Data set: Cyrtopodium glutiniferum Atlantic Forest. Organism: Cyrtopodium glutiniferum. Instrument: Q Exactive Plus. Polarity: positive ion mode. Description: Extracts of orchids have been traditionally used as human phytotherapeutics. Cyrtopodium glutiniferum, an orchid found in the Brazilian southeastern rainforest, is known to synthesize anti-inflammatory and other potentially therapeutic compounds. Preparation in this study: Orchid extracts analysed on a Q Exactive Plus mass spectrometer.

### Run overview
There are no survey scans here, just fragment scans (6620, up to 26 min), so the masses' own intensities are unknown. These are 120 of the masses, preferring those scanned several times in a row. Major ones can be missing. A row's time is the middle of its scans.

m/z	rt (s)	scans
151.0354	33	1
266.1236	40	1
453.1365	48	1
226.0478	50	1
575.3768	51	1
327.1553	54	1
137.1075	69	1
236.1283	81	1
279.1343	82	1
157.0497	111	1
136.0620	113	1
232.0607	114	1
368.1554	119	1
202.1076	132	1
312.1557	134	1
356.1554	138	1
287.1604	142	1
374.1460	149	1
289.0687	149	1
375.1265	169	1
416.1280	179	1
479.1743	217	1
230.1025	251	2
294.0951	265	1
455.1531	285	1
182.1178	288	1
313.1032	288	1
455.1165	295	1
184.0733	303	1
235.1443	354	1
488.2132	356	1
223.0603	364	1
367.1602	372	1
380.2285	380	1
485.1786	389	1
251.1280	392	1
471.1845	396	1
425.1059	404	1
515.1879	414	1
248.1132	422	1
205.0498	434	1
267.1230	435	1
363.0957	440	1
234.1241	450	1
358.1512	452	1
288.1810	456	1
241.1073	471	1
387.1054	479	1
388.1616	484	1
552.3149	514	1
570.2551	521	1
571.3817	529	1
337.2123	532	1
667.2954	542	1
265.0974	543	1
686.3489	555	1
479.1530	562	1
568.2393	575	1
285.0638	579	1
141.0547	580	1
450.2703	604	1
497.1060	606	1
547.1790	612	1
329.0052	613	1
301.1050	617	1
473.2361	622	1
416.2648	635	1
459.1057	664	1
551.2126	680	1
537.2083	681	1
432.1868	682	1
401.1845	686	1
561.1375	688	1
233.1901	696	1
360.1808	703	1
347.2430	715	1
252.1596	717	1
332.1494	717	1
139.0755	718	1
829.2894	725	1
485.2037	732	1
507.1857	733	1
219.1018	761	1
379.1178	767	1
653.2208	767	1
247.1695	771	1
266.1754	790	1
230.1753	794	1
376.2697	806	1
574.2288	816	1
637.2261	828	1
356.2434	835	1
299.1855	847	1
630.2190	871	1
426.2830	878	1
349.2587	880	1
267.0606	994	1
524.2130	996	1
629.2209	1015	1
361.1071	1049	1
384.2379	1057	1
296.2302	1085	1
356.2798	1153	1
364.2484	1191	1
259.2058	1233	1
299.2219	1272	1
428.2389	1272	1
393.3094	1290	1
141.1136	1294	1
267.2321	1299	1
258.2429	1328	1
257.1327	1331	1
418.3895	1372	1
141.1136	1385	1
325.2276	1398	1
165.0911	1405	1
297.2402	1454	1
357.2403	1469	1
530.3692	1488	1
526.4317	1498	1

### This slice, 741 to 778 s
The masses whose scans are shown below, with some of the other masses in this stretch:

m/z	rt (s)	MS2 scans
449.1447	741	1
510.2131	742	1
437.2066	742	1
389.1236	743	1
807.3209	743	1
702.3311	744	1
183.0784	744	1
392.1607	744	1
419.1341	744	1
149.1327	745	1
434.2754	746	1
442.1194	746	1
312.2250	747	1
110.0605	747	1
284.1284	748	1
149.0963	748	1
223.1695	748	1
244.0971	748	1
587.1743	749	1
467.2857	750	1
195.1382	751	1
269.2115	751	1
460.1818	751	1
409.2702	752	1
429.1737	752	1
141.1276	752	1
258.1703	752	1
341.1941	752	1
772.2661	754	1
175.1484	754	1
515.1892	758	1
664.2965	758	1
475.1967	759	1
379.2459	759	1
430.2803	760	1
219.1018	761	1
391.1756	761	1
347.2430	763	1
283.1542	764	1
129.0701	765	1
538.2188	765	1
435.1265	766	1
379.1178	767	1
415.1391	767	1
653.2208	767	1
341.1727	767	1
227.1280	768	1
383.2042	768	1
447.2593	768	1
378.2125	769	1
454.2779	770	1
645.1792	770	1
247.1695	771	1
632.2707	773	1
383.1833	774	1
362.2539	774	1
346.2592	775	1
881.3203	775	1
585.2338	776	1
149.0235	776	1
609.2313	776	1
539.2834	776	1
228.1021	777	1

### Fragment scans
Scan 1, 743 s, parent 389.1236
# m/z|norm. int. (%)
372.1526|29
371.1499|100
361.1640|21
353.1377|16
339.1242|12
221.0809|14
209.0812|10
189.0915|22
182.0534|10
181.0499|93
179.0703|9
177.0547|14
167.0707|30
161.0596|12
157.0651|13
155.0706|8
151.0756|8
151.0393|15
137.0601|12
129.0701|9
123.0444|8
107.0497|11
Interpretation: Best ion formula, uncertain: C20H21O8+.
Annotated peaks: 107.0497 C7H7O+; 123.0444 C7H7O2+; 129.0701 C10H9+; 137.0601 C8H9O2+; 151.0393 C8H7O3+; 151.0756 C9H11O2+; 155.0706 C8H11O3+; 157.0651 C11H9O+; 161.0596 C10H9O2+; 167.0707 C9H11O3+; 177.0547 C10H9O3+; 179.0703 C10H11O3+; 181.0499 C9H9O4+; 189.0915 C12H13O2+; 209.0812 C11H13O4+; 221.0809 C12H13O4+

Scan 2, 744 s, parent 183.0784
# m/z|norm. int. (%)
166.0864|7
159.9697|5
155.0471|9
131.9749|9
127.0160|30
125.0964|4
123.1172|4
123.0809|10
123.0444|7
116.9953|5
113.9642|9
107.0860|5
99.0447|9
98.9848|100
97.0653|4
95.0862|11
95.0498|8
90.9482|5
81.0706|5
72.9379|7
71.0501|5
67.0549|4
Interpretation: Likely Triethyl phosphate, CCOP(=O)(OCC)OCC or a close isomer (C6H15O4P, [M+H]+).
Possible structures for C6H15O4P [M+H]+ (probability): Triethyl phosphate, CCOP(=O)(OCC)OCC: 0.47; other: 0.53
Annotated peaks: 71.0501 C4H7O+; 81.0706 C6H9+; 95.0498 C6H7O+; 98.9848 H4O4P+; 127.0160 C2H8O4P+; 155.0471 C4H12O4P+

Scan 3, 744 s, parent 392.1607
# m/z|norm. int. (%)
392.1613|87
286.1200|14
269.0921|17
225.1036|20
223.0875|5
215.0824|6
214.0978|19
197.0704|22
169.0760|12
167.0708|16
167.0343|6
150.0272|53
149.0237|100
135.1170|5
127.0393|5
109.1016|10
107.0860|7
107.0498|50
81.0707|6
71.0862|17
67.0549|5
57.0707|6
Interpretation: Low-mass fragments fit 135.1170 C10H15+, 127.0393 C6H7O3+, 109.1016 C8H13+, 107.0860 C8H11+, 107.0498 C7H7O+, 81.0707 C6H9+, 71.0862 C5H11+, 67.0549 C5H7+.

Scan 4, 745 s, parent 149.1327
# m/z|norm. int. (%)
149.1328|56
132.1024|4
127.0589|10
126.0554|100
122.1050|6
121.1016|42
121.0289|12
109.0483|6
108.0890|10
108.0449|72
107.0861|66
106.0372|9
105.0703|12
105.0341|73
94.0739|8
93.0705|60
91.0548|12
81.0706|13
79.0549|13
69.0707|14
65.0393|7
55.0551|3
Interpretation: The ion is C11H17+. This scan alone may not settle the call.

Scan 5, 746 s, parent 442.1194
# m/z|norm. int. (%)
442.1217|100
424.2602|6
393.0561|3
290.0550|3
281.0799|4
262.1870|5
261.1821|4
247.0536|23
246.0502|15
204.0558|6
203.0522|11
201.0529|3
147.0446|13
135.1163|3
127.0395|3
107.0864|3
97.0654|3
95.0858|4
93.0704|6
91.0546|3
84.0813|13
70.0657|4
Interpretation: Low-mass fragments fit 127.0395 C6H7O3+, 107.0864 C8H11+, 97.0654 C6H9O+, 95.0858 C7H11+, 93.0704 C7H9+, 91.0546 C7H7+, 84.0813 C5H10N+, 70.0657 C4H8N+. Often a marker: 84.0813 (lysine or pipecolate immonium), 70.0657 (proline immonium); isomers are possible.

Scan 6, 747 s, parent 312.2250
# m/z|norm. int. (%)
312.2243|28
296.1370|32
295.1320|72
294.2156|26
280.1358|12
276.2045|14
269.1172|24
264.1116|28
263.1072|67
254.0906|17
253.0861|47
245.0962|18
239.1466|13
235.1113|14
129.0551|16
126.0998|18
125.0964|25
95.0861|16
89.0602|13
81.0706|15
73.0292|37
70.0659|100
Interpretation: Mass differences fit H2O to 294.2156, 2 H2O to 276.2045. Low-mass fragments fit 95.0861 C7H11+, 89.0602 C4H9O2+, 81.0706 C6H9+, 73.0292 C3H5O2+.

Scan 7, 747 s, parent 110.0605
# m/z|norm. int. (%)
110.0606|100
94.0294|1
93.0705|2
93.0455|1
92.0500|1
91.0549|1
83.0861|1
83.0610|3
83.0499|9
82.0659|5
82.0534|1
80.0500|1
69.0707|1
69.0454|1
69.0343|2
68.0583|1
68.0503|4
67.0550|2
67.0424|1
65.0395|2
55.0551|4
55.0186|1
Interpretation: Ion C6H8NO+, likely [M+H]+ of C6H7NO; structure open.
Annotated peaks: 55.0186 C3H3O+; 55.0551 C4H7+; 65.0395 C5H5+; 67.0550 C5H7+; 68.0503 C4H6N+; 69.0343 C4H5O+; 80.0500 C5H6N+; 82.0659 C5H8N+; 83.0499 C5H7O+; 92.0500 C6H6N+; 94.0294 C5H4NO+; 110.0606 C6H8NO+ precursor

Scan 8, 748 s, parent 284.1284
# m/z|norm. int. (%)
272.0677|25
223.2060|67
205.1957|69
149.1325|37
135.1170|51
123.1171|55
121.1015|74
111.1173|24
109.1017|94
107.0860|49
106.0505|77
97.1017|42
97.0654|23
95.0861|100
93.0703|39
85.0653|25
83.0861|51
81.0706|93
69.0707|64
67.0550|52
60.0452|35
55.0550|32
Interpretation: Best ion formula, uncertain: C17H18NO3+.
Annotated peaks: 55.0550 C4H7+; 60.0452 C2H6NO+; 67.0550 C5H7+; 69.0707 C5H9+; 81.0706 C6H9+; 83.0861 C6H11+; 85.0653 C5H9O+; 93.0703 C7H9+; 95.0861 C7H11+; 97.0654 C6H9O+; 97.1017 C7H13+; 106.0505 C3H8NO3+; 107.0860 C8H11+; 109.1017 C8H13+; 121.1015 C9H13+

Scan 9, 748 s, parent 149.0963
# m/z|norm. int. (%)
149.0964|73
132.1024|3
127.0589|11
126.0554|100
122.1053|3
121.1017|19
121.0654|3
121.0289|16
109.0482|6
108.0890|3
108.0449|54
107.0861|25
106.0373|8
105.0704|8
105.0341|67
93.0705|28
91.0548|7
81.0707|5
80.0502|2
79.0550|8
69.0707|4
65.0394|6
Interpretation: The ion is C10H13O+.

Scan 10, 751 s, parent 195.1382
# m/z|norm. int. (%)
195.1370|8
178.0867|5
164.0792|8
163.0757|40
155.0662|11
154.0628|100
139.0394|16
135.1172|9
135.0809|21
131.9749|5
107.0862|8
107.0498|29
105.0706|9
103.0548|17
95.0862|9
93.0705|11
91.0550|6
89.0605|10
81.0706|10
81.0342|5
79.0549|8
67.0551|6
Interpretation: The ion is C12H19O2+. Much of the strong signal is not assigned to this ion.

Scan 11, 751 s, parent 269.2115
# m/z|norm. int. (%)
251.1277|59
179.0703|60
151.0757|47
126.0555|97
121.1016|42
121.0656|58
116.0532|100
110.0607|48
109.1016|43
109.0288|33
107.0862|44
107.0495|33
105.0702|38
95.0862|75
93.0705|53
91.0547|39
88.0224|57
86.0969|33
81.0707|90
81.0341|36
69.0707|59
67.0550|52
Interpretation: Low-mass fragments fit 121.1016 C9H13+, 109.1016 C8H13+, 107.0862 C8H11+, 95.0862 C7H11+, 93.0705 C7H9+, 81.0707 C6H9+, 81.0341 C5H5O+.

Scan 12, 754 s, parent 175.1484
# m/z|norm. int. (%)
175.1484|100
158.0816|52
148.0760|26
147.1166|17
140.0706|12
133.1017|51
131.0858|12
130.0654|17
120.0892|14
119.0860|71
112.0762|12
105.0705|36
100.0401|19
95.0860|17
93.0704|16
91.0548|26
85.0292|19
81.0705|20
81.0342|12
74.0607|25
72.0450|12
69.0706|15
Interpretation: Mass differences fit C2H4 to 147.1166, C3H6 to 133.1017, C4H8 to 119.0860. Low-mass fragments fit 133.1017 C10H13+, 131.0858 C10H11+, 119.0860 C9H11+, 105.0705 C8H9+, 95.0860 C7H11+, 93.0704 C7H9+, 91.0548 C7H7+, 81.0705 C6H9+, 69.0706 C5H9+. Often a marker: 91.0548 (benzyl or tropylium); isomers are possible.

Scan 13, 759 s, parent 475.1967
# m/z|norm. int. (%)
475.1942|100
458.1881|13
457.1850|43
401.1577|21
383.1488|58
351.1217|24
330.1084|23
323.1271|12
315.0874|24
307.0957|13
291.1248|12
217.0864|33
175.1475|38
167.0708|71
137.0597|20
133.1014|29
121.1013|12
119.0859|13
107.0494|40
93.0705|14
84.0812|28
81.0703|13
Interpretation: Low-mass fragments fit 133.1014 C10H13+, 121.1013 C9H13+, 119.0859 C9H11+, 107.0494 C7H7O+, 93.0705 C7H9+, 84.0812 C5H10N+, 81.0703 C6H9+. Often a marker: 84.0812 (lysine or pipecolate immonium); isomers are possible.

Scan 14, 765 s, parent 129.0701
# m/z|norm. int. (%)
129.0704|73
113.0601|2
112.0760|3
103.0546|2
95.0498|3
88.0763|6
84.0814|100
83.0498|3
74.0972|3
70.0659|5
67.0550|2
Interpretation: No annotation.

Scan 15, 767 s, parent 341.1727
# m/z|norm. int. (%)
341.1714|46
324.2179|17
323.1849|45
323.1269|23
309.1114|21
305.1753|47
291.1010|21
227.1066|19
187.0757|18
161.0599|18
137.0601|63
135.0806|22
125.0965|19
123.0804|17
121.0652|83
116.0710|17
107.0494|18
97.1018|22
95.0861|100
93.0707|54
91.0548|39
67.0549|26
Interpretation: Low-mass fragments fit 135.0806 C9H11O+, 125.0965 C8H13O+, 121.0652 C8H9O+, 116.0710 C5H10NO2+, 107.0494 C7H7O+, 97.1018 C7H13+, 95.0861 C7H11+, 93.0707 C7H9+, 91.0548 C7H7+, 67.0549 C5H7+. Often a marker: 91.0548 (benzyl or tropylium); isomers are possible.

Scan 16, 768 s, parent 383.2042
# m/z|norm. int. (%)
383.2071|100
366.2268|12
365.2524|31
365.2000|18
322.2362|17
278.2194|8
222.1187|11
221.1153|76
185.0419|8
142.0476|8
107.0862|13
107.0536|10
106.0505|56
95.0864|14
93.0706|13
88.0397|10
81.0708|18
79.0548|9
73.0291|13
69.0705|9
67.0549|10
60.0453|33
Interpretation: Low-mass fragments fit 107.0862 C8H11+, 106.0505 C3H8NO3+, 95.0864 C7H11+, 93.0706 C7H9+, 88.0397 C3H6NO2+, 79.0548 C6H7+, 73.0291 C3H5O2+, 69.0705 C5H9+, 67.0549 C5H7+.

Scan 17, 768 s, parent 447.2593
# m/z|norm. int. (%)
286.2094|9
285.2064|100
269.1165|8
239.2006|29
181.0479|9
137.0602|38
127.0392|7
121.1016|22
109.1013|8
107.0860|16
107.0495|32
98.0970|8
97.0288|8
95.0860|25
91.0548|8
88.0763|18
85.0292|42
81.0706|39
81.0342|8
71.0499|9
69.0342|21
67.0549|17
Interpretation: Best ion formula, uncertain: C22H39O9+.
Annotated peaks: 67.0549 C5H7+; 69.0342 C4H5O+; 71.0499 C4H7O+; 81.0342 C5H5O+; 81.0706 C6H9+; 85.0292 C4H5O2+; 91.0548 C7H7+; 95.0860 C7H11+; 97.0288 C5H5O2+; 107.0495 C7H7O+; 107.0860 C8H11+; 109.1013 C8H13+; 121.1016 C9H13+; 127.0392 C6H7O3+; 137.0602 C8H9O2+; 239.2006 C15H27O2+; 285.2064 C16H29O4+

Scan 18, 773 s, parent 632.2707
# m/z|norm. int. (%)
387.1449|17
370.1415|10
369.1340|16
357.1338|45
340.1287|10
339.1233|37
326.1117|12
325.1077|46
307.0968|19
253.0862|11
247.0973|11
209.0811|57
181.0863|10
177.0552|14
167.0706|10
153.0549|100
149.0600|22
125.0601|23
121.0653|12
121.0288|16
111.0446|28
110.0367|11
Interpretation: Ion C32H42NO12+, likely [M+NH4]+ of C32H38O12; structure open.
Possible structures for C32H38O12 [M+NH4]+ (probability): buddlenol C, COc1cc(C(O)C(CO)Oc2c(OC)cc(C3OCC4C(c5cc(OC)c(O)c(OC)c5)OCC34)cc2OC)ccc1O: 0.10; other: 0.90
Annotated peaks: 110.0367 C6H6O2+•; 111.0446 C6H7O2+; 121.0288 C7H5O2+; 121.0653 C8H9O+; 125.0601 C7H9O2+; 149.0600 C9H9O2+; 153.0549 C8H9O3+; 167.0706 C9H11O3+; 177.0552 C10H9O3+; 181.0863 C10H13O3+; 209.0811 C11H13O4+; 247.0973 C14H15O4+; 253.0862 C16H13O3+; 307.0968 C19H15O4+; 325.1077 C19H17O5+; 339.1233 C20H19O5+; 357.1338 C20H21O6+; 369.1340 C21H21O6+; 370.1415 C21H22O6+•; 387.1449 C21H23O7+

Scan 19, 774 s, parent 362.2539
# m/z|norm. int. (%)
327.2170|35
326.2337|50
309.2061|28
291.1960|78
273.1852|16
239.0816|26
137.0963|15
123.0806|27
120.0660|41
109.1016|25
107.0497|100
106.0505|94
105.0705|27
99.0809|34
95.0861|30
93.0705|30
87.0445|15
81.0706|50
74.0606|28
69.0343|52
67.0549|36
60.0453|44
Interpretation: Best ion formula, uncertain: C18H36NO6+.
Annotated peaks: 60.0453 C2H6NO+; 67.0549 C5H7+; 69.0343 C4H5O+; 74.0606 C3H8NO+; 81.0706 C6H9+; 87.0445 C4H7O2+; 93.0705 C7H9+; 95.0861 C7H11+; 99.0809 C6H11O+; 105.0705 C8H9+; 106.0505 C3H8NO3+; 107.0497 C7H7O+; 109.1016 C8H13+; 120.0660 C4H10NO3+; 123.0806 C8H11O+; 137.0963 C9H13O+; 273.1852 C18H25O2+; 291.1960 C18H27O3+; 326.2337 C18H32NO4+; 327.2170 C18H31O5+

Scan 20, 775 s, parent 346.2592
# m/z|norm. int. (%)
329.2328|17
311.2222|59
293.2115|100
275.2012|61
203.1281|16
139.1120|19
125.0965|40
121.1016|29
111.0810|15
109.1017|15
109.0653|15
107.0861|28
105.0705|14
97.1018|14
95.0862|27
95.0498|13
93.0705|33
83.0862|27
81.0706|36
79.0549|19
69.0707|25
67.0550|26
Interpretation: The ion is C18H36NO5+. Likely class: Fatty Acyls.
Annotated peaks: 67.0550 C5H7+; 69.0707 C5H9+; 79.0549 C6H7+; 81.0706 C6H9+; 83.0862 C6H11+; 93.0705 C7H9+; 95.0498 C6H7O+; 95.0862 C7H11+; 97.1018 C7H13+; 105.0705 C8H9+; 107.0861 C8H11+; 109.0653 C7H9O+; 109.1017 C8H13+; 111.0810 C7H11O+; 121.1016 C9H13+; 125.0965 C8H13O+; 139.1120 C9H15O+; 203.1281 C10H19O4+; 275.2012 C18H27O2+; 293.2115 C18H29O3+; 311.2222 C18H31O4+; 329.2328 C18H33O5+

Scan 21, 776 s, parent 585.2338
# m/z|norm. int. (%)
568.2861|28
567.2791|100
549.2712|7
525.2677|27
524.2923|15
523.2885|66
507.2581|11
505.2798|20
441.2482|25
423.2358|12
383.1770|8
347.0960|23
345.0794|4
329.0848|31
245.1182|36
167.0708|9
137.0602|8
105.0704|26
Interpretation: Best ion formula, uncertain: C31H37O11+. Another ion of the same compound would help confirm this.

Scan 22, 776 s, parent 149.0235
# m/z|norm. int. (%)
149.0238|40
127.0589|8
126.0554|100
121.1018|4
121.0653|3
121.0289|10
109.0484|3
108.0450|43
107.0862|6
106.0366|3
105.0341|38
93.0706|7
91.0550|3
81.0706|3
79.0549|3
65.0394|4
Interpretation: Best ion formula, uncertain: C8H5O3+. Possibly formed in the source. Much of the strong signal is not assigned to this ion.

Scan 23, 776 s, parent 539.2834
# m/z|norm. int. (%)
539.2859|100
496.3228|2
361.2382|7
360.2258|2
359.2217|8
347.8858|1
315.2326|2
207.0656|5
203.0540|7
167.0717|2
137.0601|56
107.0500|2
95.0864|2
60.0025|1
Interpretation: Ranked ion formulas (unconfirmed): C26H44NaO10+ 0.70. The first would be C26H44O10 as [M+Na]+. If C26H44NaO10+: assigned product ions: 361.2382 C22H33O4+, 359.2217 C20H32NaO4+, 207.0656 C11H11O4+, 203.0540 C6H12NaO6+, 137.0601 C8H9O2+. Mass differences fit C6H12O6 to 359.2217.

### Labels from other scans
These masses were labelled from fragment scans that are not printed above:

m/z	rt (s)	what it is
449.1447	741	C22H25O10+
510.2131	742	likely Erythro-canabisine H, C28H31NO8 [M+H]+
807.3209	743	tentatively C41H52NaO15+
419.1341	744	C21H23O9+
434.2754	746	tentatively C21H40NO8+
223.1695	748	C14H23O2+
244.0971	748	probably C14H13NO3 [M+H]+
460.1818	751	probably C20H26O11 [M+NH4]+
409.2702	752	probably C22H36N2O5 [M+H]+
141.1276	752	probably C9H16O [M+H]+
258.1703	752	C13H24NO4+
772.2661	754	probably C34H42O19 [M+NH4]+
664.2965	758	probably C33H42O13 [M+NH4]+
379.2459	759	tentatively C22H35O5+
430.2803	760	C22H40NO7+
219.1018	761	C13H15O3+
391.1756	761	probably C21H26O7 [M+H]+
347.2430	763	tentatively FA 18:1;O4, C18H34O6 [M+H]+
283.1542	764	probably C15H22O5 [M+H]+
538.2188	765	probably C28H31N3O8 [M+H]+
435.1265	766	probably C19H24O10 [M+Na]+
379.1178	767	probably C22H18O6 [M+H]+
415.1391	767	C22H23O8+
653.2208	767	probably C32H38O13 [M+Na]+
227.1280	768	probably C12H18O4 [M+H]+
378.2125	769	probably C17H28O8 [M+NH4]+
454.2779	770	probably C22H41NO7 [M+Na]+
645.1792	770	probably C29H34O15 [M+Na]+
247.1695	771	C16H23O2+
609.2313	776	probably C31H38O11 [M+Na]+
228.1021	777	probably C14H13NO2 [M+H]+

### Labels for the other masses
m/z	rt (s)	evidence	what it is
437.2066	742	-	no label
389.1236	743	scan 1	tentatively C20H21O8+
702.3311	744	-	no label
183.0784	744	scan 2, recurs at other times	likely Triethyl phosphate or an isomer, C6H15O4P [M+H]+, usually a lab contaminant (perhaps background, or a peak's tail)
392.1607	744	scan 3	no label
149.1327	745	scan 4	probably C11H17+
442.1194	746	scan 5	no label
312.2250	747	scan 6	no label
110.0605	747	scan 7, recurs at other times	probably C6H7NO [M+H]+ (perhaps background, or a peak's tail)
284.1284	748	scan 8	tentatively C17H18NO3+
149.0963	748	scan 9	probably C10H13O+
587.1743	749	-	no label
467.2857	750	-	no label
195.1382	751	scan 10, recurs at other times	probably C12H19O2+ (the spectrum may be mixed) (perhaps background, or a peak's tail)
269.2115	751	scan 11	no label
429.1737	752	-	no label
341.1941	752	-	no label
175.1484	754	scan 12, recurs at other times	no label (perhaps background, or a peak's tail)
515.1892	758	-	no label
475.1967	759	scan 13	no label
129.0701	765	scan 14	no label
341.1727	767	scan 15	no label
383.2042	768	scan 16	no label
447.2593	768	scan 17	tentatively C22H39O9+
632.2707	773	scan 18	probably C32H38O12 [M+NH4]+
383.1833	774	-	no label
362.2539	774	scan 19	tentatively C18H36NO6+
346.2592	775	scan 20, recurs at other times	C18H36NO5+ (perhaps background, or a peak's tail)
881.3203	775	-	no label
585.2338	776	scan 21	tentatively C31H37O11+
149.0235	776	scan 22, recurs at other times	tentatively C8H5O3+ (the spectrum may be mixed) (perhaps background, or a peak's tail)
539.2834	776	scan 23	no label